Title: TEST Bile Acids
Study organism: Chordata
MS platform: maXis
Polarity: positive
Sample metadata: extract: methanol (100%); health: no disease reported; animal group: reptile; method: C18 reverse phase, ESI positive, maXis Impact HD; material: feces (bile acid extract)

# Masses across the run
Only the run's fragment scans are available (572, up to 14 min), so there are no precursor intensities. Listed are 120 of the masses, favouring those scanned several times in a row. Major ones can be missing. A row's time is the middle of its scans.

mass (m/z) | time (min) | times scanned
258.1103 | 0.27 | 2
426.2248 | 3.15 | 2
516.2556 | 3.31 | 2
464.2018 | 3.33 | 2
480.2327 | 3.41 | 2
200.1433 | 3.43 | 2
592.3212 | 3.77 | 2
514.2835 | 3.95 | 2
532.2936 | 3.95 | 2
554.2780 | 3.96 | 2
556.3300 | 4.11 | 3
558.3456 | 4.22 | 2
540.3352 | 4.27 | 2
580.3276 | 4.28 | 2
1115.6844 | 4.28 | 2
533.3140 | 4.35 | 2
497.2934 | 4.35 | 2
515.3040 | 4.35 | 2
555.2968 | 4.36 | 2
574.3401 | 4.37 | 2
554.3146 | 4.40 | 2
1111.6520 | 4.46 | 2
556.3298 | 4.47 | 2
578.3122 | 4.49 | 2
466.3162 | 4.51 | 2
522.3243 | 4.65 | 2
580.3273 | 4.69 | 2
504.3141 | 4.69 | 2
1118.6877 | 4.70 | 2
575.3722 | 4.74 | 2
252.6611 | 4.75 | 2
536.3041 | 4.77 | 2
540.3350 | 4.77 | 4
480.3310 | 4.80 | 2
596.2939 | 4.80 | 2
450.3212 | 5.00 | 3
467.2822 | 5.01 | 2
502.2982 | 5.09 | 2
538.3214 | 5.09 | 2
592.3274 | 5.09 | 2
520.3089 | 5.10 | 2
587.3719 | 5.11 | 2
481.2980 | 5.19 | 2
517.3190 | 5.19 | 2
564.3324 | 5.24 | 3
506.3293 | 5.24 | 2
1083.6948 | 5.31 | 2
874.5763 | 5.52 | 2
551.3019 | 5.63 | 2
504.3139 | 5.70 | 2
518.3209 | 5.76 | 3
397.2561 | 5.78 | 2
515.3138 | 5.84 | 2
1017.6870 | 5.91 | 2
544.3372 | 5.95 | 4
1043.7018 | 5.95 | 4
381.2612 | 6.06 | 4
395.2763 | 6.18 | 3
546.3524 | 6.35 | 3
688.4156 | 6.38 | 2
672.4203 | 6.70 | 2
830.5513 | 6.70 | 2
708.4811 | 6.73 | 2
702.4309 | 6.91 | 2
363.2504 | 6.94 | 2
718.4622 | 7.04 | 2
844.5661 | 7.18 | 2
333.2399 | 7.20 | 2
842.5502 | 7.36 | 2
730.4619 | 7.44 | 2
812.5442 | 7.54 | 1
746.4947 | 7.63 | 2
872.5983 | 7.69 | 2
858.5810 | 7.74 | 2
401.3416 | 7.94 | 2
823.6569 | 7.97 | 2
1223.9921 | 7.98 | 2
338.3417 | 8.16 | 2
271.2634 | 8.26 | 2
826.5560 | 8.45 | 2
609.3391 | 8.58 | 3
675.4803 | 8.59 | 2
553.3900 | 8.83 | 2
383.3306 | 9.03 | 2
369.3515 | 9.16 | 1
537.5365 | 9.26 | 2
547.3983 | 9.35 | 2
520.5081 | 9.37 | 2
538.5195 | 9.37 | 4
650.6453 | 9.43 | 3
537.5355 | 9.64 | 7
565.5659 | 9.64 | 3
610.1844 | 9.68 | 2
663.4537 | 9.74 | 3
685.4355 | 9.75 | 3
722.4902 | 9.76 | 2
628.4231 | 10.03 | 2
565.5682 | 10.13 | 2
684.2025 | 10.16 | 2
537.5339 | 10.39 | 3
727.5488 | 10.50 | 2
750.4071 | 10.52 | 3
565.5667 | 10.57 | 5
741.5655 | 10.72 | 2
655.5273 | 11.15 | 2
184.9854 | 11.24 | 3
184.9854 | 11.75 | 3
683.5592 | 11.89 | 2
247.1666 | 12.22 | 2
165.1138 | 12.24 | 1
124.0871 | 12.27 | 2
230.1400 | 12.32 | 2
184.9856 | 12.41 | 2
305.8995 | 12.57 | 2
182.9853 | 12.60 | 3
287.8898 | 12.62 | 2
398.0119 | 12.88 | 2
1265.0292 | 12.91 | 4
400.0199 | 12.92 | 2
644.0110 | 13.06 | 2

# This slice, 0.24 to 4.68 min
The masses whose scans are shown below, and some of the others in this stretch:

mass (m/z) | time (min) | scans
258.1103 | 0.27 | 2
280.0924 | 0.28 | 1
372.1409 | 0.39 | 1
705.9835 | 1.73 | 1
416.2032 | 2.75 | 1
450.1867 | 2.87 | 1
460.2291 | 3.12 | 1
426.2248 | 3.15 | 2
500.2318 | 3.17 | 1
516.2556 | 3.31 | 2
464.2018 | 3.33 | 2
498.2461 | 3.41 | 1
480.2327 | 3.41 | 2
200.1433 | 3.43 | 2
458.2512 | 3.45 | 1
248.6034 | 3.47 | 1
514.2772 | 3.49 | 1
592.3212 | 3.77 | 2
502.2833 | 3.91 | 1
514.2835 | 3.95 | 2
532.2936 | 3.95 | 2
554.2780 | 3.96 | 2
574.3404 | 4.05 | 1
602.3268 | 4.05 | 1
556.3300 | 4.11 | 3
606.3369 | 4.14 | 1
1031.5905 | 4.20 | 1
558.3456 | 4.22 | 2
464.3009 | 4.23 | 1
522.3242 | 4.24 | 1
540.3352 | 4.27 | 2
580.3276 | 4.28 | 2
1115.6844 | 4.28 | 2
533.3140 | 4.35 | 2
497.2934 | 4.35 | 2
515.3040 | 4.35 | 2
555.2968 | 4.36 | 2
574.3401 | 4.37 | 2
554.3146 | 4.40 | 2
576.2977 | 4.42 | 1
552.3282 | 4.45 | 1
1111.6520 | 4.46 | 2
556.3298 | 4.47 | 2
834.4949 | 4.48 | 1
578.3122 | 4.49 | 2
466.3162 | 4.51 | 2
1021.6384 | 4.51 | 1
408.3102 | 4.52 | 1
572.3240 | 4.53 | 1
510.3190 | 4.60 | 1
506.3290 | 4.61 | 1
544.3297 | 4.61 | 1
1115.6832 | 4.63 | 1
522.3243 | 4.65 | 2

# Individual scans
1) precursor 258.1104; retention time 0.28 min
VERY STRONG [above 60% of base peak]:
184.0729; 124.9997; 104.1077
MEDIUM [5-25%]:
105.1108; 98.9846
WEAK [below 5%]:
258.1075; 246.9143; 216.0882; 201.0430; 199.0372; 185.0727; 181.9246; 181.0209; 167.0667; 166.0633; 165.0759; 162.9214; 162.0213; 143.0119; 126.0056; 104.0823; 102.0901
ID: Neutral formula C8H20NO6P ([M+H]+); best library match Glycero-3-phosphocholine, SMILES C[N+](C)(C)CCOP(=O)([O-])OCC(O)CO. Stereochemistry is not determined. Compound class: Lipids and lipid-like molecules / Glycerophospholipids.
Peak assignments:
  98.9846 H4O4P+
  104.1077 C5H14NO+ choline
  124.9997 C2H6O4P+
  166.0633 C5H13NO3P+ from *P(=O)([O-])OCC[N+](C)(C)C
  258.1075 C8H21NO6P+ precursor

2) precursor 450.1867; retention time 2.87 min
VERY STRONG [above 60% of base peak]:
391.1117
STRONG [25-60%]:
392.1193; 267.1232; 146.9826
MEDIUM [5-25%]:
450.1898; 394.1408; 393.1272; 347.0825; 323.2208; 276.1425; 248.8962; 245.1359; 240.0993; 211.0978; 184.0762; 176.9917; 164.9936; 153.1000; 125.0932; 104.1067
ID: Probably LPC 9:1;O2, C17H34NO9P, as [M+Na]+.
Peak assignments:
  104.1067 C5H14NO+
  125.0932 C6H14NaO+
  146.9826 C2H5NaO4P+
  176.9917 C3H7NaO5P+
  245.1359 C10H22NaO5+
  267.1232 C14H19O5+
  276.1425 C10H23NNaO6+
  391.1117 C14H25NaO9P+
  393.1272 C14H27NaO9P+
  450.1898 C17H34NNaO9P+ precursor

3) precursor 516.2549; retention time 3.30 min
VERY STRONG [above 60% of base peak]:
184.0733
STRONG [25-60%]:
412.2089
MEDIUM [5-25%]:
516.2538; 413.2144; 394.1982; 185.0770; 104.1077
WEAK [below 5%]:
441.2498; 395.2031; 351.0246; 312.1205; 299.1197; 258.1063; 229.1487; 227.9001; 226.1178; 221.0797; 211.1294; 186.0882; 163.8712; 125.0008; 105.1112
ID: Ranked ion formulas (unconfirmed): C23H38N3O10+, score 0.23. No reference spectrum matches.

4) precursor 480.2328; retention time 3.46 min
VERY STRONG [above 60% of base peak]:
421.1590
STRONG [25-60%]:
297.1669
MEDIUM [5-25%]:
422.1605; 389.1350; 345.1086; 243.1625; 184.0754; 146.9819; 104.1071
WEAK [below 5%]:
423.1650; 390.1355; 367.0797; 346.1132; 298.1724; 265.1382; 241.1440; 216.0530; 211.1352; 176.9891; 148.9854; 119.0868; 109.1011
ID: Neutral losses: C3H9N to 421.1590. By mass alone: 104.1071 C5H14NO+. No formula scored well. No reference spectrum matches.

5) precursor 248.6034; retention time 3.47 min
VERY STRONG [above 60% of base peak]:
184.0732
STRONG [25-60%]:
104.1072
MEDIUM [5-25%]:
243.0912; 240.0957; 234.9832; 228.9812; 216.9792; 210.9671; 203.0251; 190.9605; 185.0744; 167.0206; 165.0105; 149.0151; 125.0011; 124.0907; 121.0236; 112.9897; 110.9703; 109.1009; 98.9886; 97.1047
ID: No formula scored well. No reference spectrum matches.

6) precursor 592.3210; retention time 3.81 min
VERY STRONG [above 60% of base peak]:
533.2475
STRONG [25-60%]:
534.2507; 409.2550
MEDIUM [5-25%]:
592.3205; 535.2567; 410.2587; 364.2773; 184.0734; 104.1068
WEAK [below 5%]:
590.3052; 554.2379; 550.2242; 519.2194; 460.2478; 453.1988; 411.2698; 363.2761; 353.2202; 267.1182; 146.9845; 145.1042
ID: Neutral losses: C3H9N to 533.2475. By mass alone: 104.1068 C5H14NO+. Commonly read as 104.1068 (choline), though other structures fit. No formula scored well. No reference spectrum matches.

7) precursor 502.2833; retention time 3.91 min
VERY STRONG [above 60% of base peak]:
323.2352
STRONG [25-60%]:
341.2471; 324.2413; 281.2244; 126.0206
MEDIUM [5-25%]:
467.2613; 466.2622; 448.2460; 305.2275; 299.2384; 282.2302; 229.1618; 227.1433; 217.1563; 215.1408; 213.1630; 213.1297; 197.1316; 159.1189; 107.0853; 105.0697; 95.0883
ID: Ion formula C25H44NO7S+; adduct and structure open. This scan alone may not settle the call.

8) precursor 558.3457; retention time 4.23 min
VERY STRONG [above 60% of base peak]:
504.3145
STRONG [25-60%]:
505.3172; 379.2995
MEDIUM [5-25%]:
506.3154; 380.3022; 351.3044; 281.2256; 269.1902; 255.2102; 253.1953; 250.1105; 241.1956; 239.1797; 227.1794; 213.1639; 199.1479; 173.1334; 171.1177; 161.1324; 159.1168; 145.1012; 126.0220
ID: Tentatively CC(CCCC(C)C1CCC2C3C(O)CC4CC(O)CCC4(C)C3CC(O)C12C)C(=O)NCCS(=O)(=O)O or a related isomer (C29H51NO7S, [M+H]+). Likely class: Steroids and steroid derivatives.
Peak assignments:
  126.0220 C2H8NO3S+
  145.1012 C11H13+
  159.1168 C12H15+
  161.1324 C12H17+
  171.1177 C13H15+
  173.1334 C13H17+
  199.1479 C15H19+
  213.1639 C16H21+
  227.1794 C17H23+
  239.1797 C18H23+
  241.1956 C18H25+
  250.1105 C10H20NO4S+
  253.1953 C19H25+
  255.2102 C19H27+
  269.1902 C19H25O+
  281.2256 C21H29+
  351.3044 C26H39+
  379.2995 C27H39O+
  504.3145 C29H46NO4S+
  506.3154 C25H48NO7S+
Ranked candidates for C29H51NO7S [M+H]+:
  CC(CCCC(C)C1CCC2C3C(O)CC4CC(O)CCC4(C)C3CC(O)C12C)C(=O)NCCS(=O)(=O)O: 34%
  none of these: 66%

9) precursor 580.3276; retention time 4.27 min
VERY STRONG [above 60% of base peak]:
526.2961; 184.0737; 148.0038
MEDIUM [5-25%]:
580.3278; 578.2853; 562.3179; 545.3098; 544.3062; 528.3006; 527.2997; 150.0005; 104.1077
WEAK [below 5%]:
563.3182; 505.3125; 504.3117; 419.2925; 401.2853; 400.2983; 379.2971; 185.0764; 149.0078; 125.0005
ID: Appears at about the same time as scan 8, and together they fit one molecule, C29H51NO7S, as [M+H]+ there and [M+Na]+ here. The ion is then C29H51NNaO7S+.
Peak assignments:
  379.2971 C25H40NaO+
  401.2853 C24H42NaOS+
  504.3117 C27H47NNaO4S+
  505.3125 C27H46NaO7+
  562.3179 C29H49NNaO6S+
  580.3278 C29H51NNaO7S+ precursor

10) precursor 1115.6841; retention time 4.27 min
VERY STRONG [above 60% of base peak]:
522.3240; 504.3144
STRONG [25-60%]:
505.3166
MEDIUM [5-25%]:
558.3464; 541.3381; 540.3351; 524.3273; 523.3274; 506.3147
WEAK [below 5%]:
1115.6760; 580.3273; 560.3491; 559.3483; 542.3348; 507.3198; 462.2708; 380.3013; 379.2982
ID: Appears at about the same time as scan 8, and together they fit one molecule, C29H51NO7S, as [M+H]+ there and [2M+H]+ here. That would make the ion C58H103N2O14S2+.

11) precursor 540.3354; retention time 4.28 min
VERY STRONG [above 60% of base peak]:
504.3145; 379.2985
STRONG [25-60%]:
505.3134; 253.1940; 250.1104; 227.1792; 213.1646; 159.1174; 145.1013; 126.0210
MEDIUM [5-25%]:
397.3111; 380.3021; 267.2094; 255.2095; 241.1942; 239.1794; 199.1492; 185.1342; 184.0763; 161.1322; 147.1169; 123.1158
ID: Elutes with scan 8, and together they fit one molecule, C29H51NO7S, as [M+H]+ there and [M+H-H2O]+ here. So this ion is probably C29H50NO6S+.
Peak assignments:
  126.0210 C2H8NO3S+
  145.1013 C11H13+
  147.1169 C11H15+
  159.1174 C12H15+
  161.1322 C12H17+
  213.1646 C16H21+
  227.1792 C17H23+
  239.1794 C18H23+
  241.1942 C18H25+
  250.1104 C10H20NO4S+
  253.1940 C19H25+
  379.2985 C27H39O+
  504.3145 C29H46NO4S+

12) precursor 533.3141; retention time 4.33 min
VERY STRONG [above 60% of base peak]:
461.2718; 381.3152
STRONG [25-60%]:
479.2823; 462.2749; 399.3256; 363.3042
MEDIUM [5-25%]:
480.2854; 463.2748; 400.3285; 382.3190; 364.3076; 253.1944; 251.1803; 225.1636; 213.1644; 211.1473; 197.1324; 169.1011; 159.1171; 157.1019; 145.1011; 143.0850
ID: Tentatively 5b-Cyprinol sulfate, CC(CCCC(CO)COS(=O)(=O)O)C1CCC2C3C(O)CC4CC(O)CCC4(C)C3CC(O)C12C or a related isomer (C27H48O8S, [M+H]+). Likely class: Steroids and steroid derivatives.
Peak assignments:
  143.0850 C11H11+
  145.1011 C11H13+
  157.1019 C12H13+
  159.1171 C12H15+
  169.1011 C13H13+
  197.1324 C15H17+
  211.1473 C16H19+
  213.1644 C16H21+
  225.1636 C17H21+
  251.1803 C19H23+
  253.1944 C19H25+
  461.2718 C27H41O4S+
  479.2823 C27H43O5S+

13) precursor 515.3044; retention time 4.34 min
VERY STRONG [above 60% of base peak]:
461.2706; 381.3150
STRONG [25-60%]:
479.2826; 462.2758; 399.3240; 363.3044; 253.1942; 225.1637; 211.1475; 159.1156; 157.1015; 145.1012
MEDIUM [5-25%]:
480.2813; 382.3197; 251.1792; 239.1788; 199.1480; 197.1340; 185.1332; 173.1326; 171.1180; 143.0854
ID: Elutes with scan 12, and the two masses fit one molecule, C27H48O8S, as [M+H]+ there and [M+H-H2O]+ here. That would make the ion C27H47O7S+.
Peak assignments:
  143.0854 C11H11+
  145.1012 C11H13+
  157.1015 C12H13+
  173.1326 C13H17+
  185.1332 C14H17+
  199.1480 C15H19+
  211.1475 C16H19+
  225.1637 C17H21+
  239.1788 C18H23+
  251.1792 C19H23+
  253.1942 C19H25+
  461.2706 C27H41O4S+
  479.2826 C27H43O5S+

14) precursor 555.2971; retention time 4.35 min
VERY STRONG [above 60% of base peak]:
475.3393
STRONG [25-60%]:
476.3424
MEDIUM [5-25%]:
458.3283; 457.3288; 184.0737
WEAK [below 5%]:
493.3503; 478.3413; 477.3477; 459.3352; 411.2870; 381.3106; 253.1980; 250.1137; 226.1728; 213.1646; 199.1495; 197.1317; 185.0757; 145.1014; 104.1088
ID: Appears at about the same time as scan 12, and together they fit one molecule, C27H48O8S, as [M+H]+ there and [M+Na]+ here. That would make the ion C27H48NaO8S+.
Peak assignments:
  457.3288 C27H46NaO4+
  475.3393 C27H48NaO5+

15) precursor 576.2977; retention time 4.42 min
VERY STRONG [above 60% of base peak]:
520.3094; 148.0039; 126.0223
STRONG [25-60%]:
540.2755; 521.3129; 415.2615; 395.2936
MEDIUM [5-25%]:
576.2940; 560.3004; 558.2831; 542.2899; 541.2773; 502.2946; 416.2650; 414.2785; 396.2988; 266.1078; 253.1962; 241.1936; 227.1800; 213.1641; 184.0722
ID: Tentative composition C29H47NNaO7S+. Likely class: Steroids and steroid derivatives. This ion alone may not settle the call.
Peak assignments:
  126.0223 C2H8NO3S+
  148.0039 C2H7NNaO3S+
  213.1641 C16H21+
  227.1800 C17H23+
  253.1962 C14H30NaS+
  395.2936 C27H39O2+
  414.2785 C24H41NNaOS+
  502.2946 C27H45NNaO4S+
  576.2940 C29H47NNaO7S+ precursor

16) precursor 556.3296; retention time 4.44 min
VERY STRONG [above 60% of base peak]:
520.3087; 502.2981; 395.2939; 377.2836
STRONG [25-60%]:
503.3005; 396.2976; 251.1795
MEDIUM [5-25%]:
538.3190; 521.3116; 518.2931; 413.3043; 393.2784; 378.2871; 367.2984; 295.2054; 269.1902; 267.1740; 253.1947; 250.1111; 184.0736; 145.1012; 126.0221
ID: Ion formula C29H50NO7S+; adduct and structure open. Likely class: Steroids and steroid derivatives.
Peak assignments:
  126.0221 C2H8NO3S+
  145.1012 C11H13+
  250.1111 C10H20NO4S+
  251.1795 C19H23+
  253.1947 C19H25+
  267.1740 C19H23O+
  269.1902 C19H25O+
  295.2054 C21H27O+
  367.2984 C26H39O+
  377.2836 C27H37O+
  393.2784 C27H37O2+
  395.2939 C27H39O2+
  413.3043 C27H41O3+
  502.2981 C29H44NO4S+
  520.3087 C29H46NO5S+
  538.3190 C29H48NO6S+

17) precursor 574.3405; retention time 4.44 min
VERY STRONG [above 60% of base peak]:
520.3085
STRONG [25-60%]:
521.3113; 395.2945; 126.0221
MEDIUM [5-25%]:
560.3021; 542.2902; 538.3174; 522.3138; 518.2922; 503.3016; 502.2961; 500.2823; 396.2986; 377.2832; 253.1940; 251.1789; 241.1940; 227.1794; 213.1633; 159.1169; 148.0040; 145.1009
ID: Level 3: C29H51NO8S | [M+H]+ | CC(CCC(O)C(C)C(=O)NCCS(=O)(=O)O)C1CCC2C3C(O)CC4CC(O)CCC4(C)C3CC(O)C12C or isomer.
Peak assignments:
  126.0221 C2H8NO3S+
  145.1009 C11H13+
  159.1169 C12H15+
  213.1633 C16H21+
  227.1794 C17H23+
  253.1940 C19H25+
  377.2832 C27H37O+
  395.2945 C27H39O2+
  502.2961 C26H46O7S+•
  520.3085 C29H46NO5S+

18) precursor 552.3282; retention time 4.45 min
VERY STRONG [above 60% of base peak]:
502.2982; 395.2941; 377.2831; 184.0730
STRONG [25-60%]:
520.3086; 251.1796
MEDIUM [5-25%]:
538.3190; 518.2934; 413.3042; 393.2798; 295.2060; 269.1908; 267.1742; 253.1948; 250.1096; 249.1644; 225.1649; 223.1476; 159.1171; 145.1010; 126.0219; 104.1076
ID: By mass alone: 159.1171 C12H15+, 145.1010 C11H13+. No formula scored well. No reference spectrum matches.

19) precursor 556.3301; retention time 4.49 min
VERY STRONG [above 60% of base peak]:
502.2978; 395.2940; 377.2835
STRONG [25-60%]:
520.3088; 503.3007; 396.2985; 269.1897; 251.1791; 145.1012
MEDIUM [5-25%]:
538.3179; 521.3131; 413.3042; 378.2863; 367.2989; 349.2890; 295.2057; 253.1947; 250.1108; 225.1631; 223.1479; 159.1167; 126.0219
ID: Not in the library, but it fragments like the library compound (CC(CCC(=O)NCCS(=O)(=O)O)C1CCC2C3C(O)CC4CC(=O)CCC4(C)C3CC(O)C12C) offset by +42.0470 = +C3H6. That gives C29H49NO7S ([M+H]+). Treat the relationship as a lead only.
Peak assignments:
  126.0219 C2H8NO3S+
  145.1012 C11H13+
  159.1167 C12H15+
  223.1479 C17H19+
  225.1631 C17H21+
  250.1108 C10H20NO4S+
  251.1791 C19H23+
  253.1947 C19H25+
  269.1897 C19H25O+
  295.2057 C21H27O+
  377.2835 C27H37O+
  395.2940 C27H39O2+
  502.2978 C29H44NO4S+
  520.3088 C29H46NO5S+

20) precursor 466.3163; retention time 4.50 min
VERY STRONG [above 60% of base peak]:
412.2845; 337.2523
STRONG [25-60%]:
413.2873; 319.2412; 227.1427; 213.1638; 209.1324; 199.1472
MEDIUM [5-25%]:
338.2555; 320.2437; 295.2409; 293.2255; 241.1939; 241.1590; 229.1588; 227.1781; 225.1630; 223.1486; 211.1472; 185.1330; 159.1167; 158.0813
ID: C26H43NO6, seen as [M+H]+. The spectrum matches glycocholic acid, C(C)(CCC(=O)NCC(=O)O)C1CCC2C3C(O)CC4CC(O)CCC4(C)C3CC(O)C12C (MSI level 2). Ambiguous: glycohyocholic acid (CC(CCC(=O)NCC(=O)O)C1CCC2C3C(O)C(O)C4CC(O)CCC4(C)C3CCC12C) fits too. (Lipids and lipid-like molecules > Steroids and steroid derivatives).
Peak assignments:
  158.0813 C7H12NO3+
  159.1167 C12H15+
  185.1330 C14H17+
  199.1472 C15H19+
  209.1324 C16H17+
  211.1472 C16H19+
  213.1638 C16H21+
  223.1486 C17H19+
  225.1630 C17H21+
  227.1427 C16H19O+
  229.1588 C16H21O+
  241.1590 C17H21O+
  319.2412 C24H31+
  337.2523 C24H33O+
  412.2845 C26H38NO3+

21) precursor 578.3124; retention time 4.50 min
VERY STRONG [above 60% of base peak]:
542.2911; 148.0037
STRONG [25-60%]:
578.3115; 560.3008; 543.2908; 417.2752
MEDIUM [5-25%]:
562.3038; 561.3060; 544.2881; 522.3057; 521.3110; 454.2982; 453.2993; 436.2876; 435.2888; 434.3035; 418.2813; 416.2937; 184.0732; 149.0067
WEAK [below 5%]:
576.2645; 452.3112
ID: Comes out with scan 19, and the two masses fit one molecule, C29H49NO7S, as [M+H]+ there and [M+Na]+ here. The ion is then C29H49NNaO7S+.
Peak assignments:
  435.2888 C24H44NaO3S+
  453.2993 C24H46NaO4S+
  560.3008 C29H47NNaO6S+
  578.3115 C29H49NNaO7S+ precursor

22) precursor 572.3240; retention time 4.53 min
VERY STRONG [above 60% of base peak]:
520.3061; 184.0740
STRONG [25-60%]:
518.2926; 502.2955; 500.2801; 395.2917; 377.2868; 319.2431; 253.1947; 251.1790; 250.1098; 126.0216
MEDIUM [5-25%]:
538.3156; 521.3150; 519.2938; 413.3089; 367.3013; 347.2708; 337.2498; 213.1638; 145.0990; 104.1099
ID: Neutral losses: 3 H2O to 518.2926. No formula scored well. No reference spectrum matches.

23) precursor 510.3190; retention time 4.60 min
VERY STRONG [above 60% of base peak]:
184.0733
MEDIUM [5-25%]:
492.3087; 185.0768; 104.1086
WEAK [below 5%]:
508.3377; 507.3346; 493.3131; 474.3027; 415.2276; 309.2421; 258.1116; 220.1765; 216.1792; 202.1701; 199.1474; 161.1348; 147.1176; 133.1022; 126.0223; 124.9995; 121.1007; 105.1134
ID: Tentatively the lipid LPC 16:1;O (C24H48NO8P, [M+H]+).
Peak assignments:
  124.9995 C2H6O4P+
  492.3087 C24H47NO7P+

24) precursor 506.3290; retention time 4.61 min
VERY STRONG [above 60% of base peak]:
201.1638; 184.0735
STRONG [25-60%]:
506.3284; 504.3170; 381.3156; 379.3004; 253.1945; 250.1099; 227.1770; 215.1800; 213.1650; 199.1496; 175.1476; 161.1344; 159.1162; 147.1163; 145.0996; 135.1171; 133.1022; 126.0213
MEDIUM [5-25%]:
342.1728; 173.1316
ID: By mass alone: 159.1162 C12H15+, 147.1163 C11H15+, 135.1171 C10H15+. No formula scored well. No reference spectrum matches. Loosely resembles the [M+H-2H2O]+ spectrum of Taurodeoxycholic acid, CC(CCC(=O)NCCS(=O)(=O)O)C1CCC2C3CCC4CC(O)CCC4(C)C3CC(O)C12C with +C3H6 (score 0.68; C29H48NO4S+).

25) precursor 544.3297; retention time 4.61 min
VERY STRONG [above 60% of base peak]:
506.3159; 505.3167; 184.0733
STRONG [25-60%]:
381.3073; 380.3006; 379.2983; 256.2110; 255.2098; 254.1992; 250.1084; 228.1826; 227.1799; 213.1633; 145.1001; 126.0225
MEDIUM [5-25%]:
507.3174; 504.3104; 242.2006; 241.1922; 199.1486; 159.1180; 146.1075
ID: No formula scored well. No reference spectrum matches.

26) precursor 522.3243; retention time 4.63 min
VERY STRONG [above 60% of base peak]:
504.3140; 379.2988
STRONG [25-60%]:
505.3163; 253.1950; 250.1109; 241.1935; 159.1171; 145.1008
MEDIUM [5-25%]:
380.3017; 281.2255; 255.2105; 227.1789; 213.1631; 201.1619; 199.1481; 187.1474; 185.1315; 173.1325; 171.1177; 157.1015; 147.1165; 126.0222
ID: Level 3: related to the [M+H-2H2O]+ ion of Taurocholic acid, CC(CCC(=O)NCCS(=O)(=O)O)C1CCC2C3C(O)CC4CC(O)CCC4(C)C3CC(O)C12C, with +C3H6 (+42.0470 Da). Ion formula C29H48NO5S+. The formula is firmer than the structure.
Peak assignments:
  126.0222 C2H8NO3S+
  145.1008 C11H13+
  147.1165 C11H15+
  157.1015 C12H13+
  159.1171 C12H15+
  171.1177 C13H15+
  173.1325 C13H17+
  185.1315 C14H17+
  187.1474 C14H19+
  199.1481 C15H19+
  213.1631 C16H21+
  227.1789 C17H23+
  250.1109 C10H20NO4S+
  253.1950 C19H25+
  255.2105 C19H27+
  281.2255 C21H29+
  379.2988 C27H39O+
  504.3140 C29H46NO4S+

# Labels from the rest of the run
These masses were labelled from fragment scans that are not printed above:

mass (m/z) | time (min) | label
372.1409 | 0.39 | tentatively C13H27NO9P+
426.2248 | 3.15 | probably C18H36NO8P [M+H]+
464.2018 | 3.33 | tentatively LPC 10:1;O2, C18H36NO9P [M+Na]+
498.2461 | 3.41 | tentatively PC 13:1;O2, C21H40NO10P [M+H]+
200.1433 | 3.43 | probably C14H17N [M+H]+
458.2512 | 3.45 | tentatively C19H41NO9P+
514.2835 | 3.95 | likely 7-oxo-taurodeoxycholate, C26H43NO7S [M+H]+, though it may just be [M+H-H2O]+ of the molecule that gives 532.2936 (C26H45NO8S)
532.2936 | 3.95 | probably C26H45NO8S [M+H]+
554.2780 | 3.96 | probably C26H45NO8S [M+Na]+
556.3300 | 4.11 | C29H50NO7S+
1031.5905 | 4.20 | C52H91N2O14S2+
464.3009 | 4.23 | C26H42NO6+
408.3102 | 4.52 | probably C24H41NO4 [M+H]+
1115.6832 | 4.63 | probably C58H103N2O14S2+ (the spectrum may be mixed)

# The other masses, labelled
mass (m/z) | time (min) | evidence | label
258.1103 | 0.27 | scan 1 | putatively Glycero-3-phosphocholine, C8H20NO6P [M+H]+
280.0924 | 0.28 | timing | probably [M+Na]+ of the molecule that gives 258.1103 (putatively Glycero-3-phosphocholine)
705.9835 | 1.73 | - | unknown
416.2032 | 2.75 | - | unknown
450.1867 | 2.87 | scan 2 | likely LPC 9:1;O2, C17H34NO9P [M+Na]+
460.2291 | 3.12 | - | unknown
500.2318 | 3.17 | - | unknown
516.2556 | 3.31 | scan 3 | unknown
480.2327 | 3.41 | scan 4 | unknown
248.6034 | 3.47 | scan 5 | unknown
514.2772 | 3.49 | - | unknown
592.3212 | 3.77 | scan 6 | unknown
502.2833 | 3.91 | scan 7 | probably C25H44NO7S+
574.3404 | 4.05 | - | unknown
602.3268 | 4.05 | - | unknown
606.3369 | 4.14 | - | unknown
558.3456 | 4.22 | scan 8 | tentatively CC(CCCC(C)C1CCC2C3C(O)CC4CC(O)CCC4(C)C3CC(O)C12C)C(=O)NCCS(=O)(=O)O or an isomer, C29H51NO7S [M+H]+
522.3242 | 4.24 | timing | probably [M+H-2H2O]+ of the molecule that gives 558.3456 (C29H51NO7S)
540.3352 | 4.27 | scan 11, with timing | probably [M+H-H2O]+ of the molecule that gives 558.3456 (C29H51NO7S)
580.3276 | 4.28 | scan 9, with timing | probably [M+Na]+ of the molecule that gives 558.3456 (C29H51NO7S)
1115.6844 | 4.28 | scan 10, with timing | probably [2M+H]+ of the molecule that gives 558.3456 (C29H51NO7S)
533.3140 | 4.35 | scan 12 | tentatively 5b-Cyprinol sulfate or an isomer, C27H48O8S [M+H]+
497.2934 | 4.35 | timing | probably [M+H-2H2O]+ of the molecule that gives 533.3140 (tentatively 5b-Cyprinol sulfate or an isomer)
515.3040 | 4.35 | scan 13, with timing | probably [M+H-H2O]+ of the molecule that gives 533.3140 (tentatively 5b-Cyprinol sulfate or an isomer)
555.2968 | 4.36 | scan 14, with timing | probably [M+Na]+ of the molecule that gives 533.3140 (tentatively 5b-Cyprinol sulfate or an isomer)
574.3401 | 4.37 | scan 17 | tentatively CC(CCC(O)C(C)C(=O)NCCS(=O)(=O)O)C1CCC2C3C(O)CC4CC(O)CCC4(C)C3CC(O)C12C or an isomer, C29H51NO8S [M+H]+
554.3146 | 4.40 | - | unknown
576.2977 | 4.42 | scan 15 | tentatively C29H47NNaO7S+
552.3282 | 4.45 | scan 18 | unknown
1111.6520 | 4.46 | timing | probably [2M+H]+ of the molecule that gives 556.3298 (C29H49NO7S)
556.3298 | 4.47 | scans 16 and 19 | probably C29H49NO7S [M+H]+
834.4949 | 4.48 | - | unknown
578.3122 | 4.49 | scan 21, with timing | probably [M+Na]+ of the molecule that gives 556.3298 (C29H49NO7S)
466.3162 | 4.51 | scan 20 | putatively glycocholic acid or an isomer, C26H43NO6 [M+H]+
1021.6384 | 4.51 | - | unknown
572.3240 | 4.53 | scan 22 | unknown
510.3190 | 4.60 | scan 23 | tentatively LPC 16:1;O, C24H48NO8P [M+H]+
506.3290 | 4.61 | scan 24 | unknown
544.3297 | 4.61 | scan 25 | unknown
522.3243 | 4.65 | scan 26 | C29H48NO5S+

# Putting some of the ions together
- At 0.27 min, 2 masses probably come from one molecule, putatively Glycero-3-phosphocholine (C8H20NO6P): 258.1103 [M+H]+ and 280.0924 [M+Na]+.
- At 4.22 min, 5 masses probably come from one molecule, tentatively CC(CCCC(C)C1CCC2C3C(O)CC4CC(O)CCC4(C)C3CC(O)C12C)C(=O)NCCS(=O)(=O)O or an isomer (C29H51NO7S): 558.3456 [M+H]+, 580.3276 [M+Na]+, 540.3352 [M+H-H2O]+, 522.3242 [M+H-2H2O]+ and 1115.6844 [2M+H]+.
- At 4.35 min, 4 masses probably come from one molecule, tentatively 5b-Cyprinol sulfate or an isomer (C27H48O8S): 533.3140 [M+H]+, 555.2968 [M+Na]+, 515.3040 [M+H-H2O]+ and 497.2934 [M+H-2H2O]+.
- At 4.47 min, 3 masses probably come from one molecule, C29H49NO7S: 556.3298 [M+H]+, 578.3122 [M+Na]+ and 1111.6520 [2M+H]+.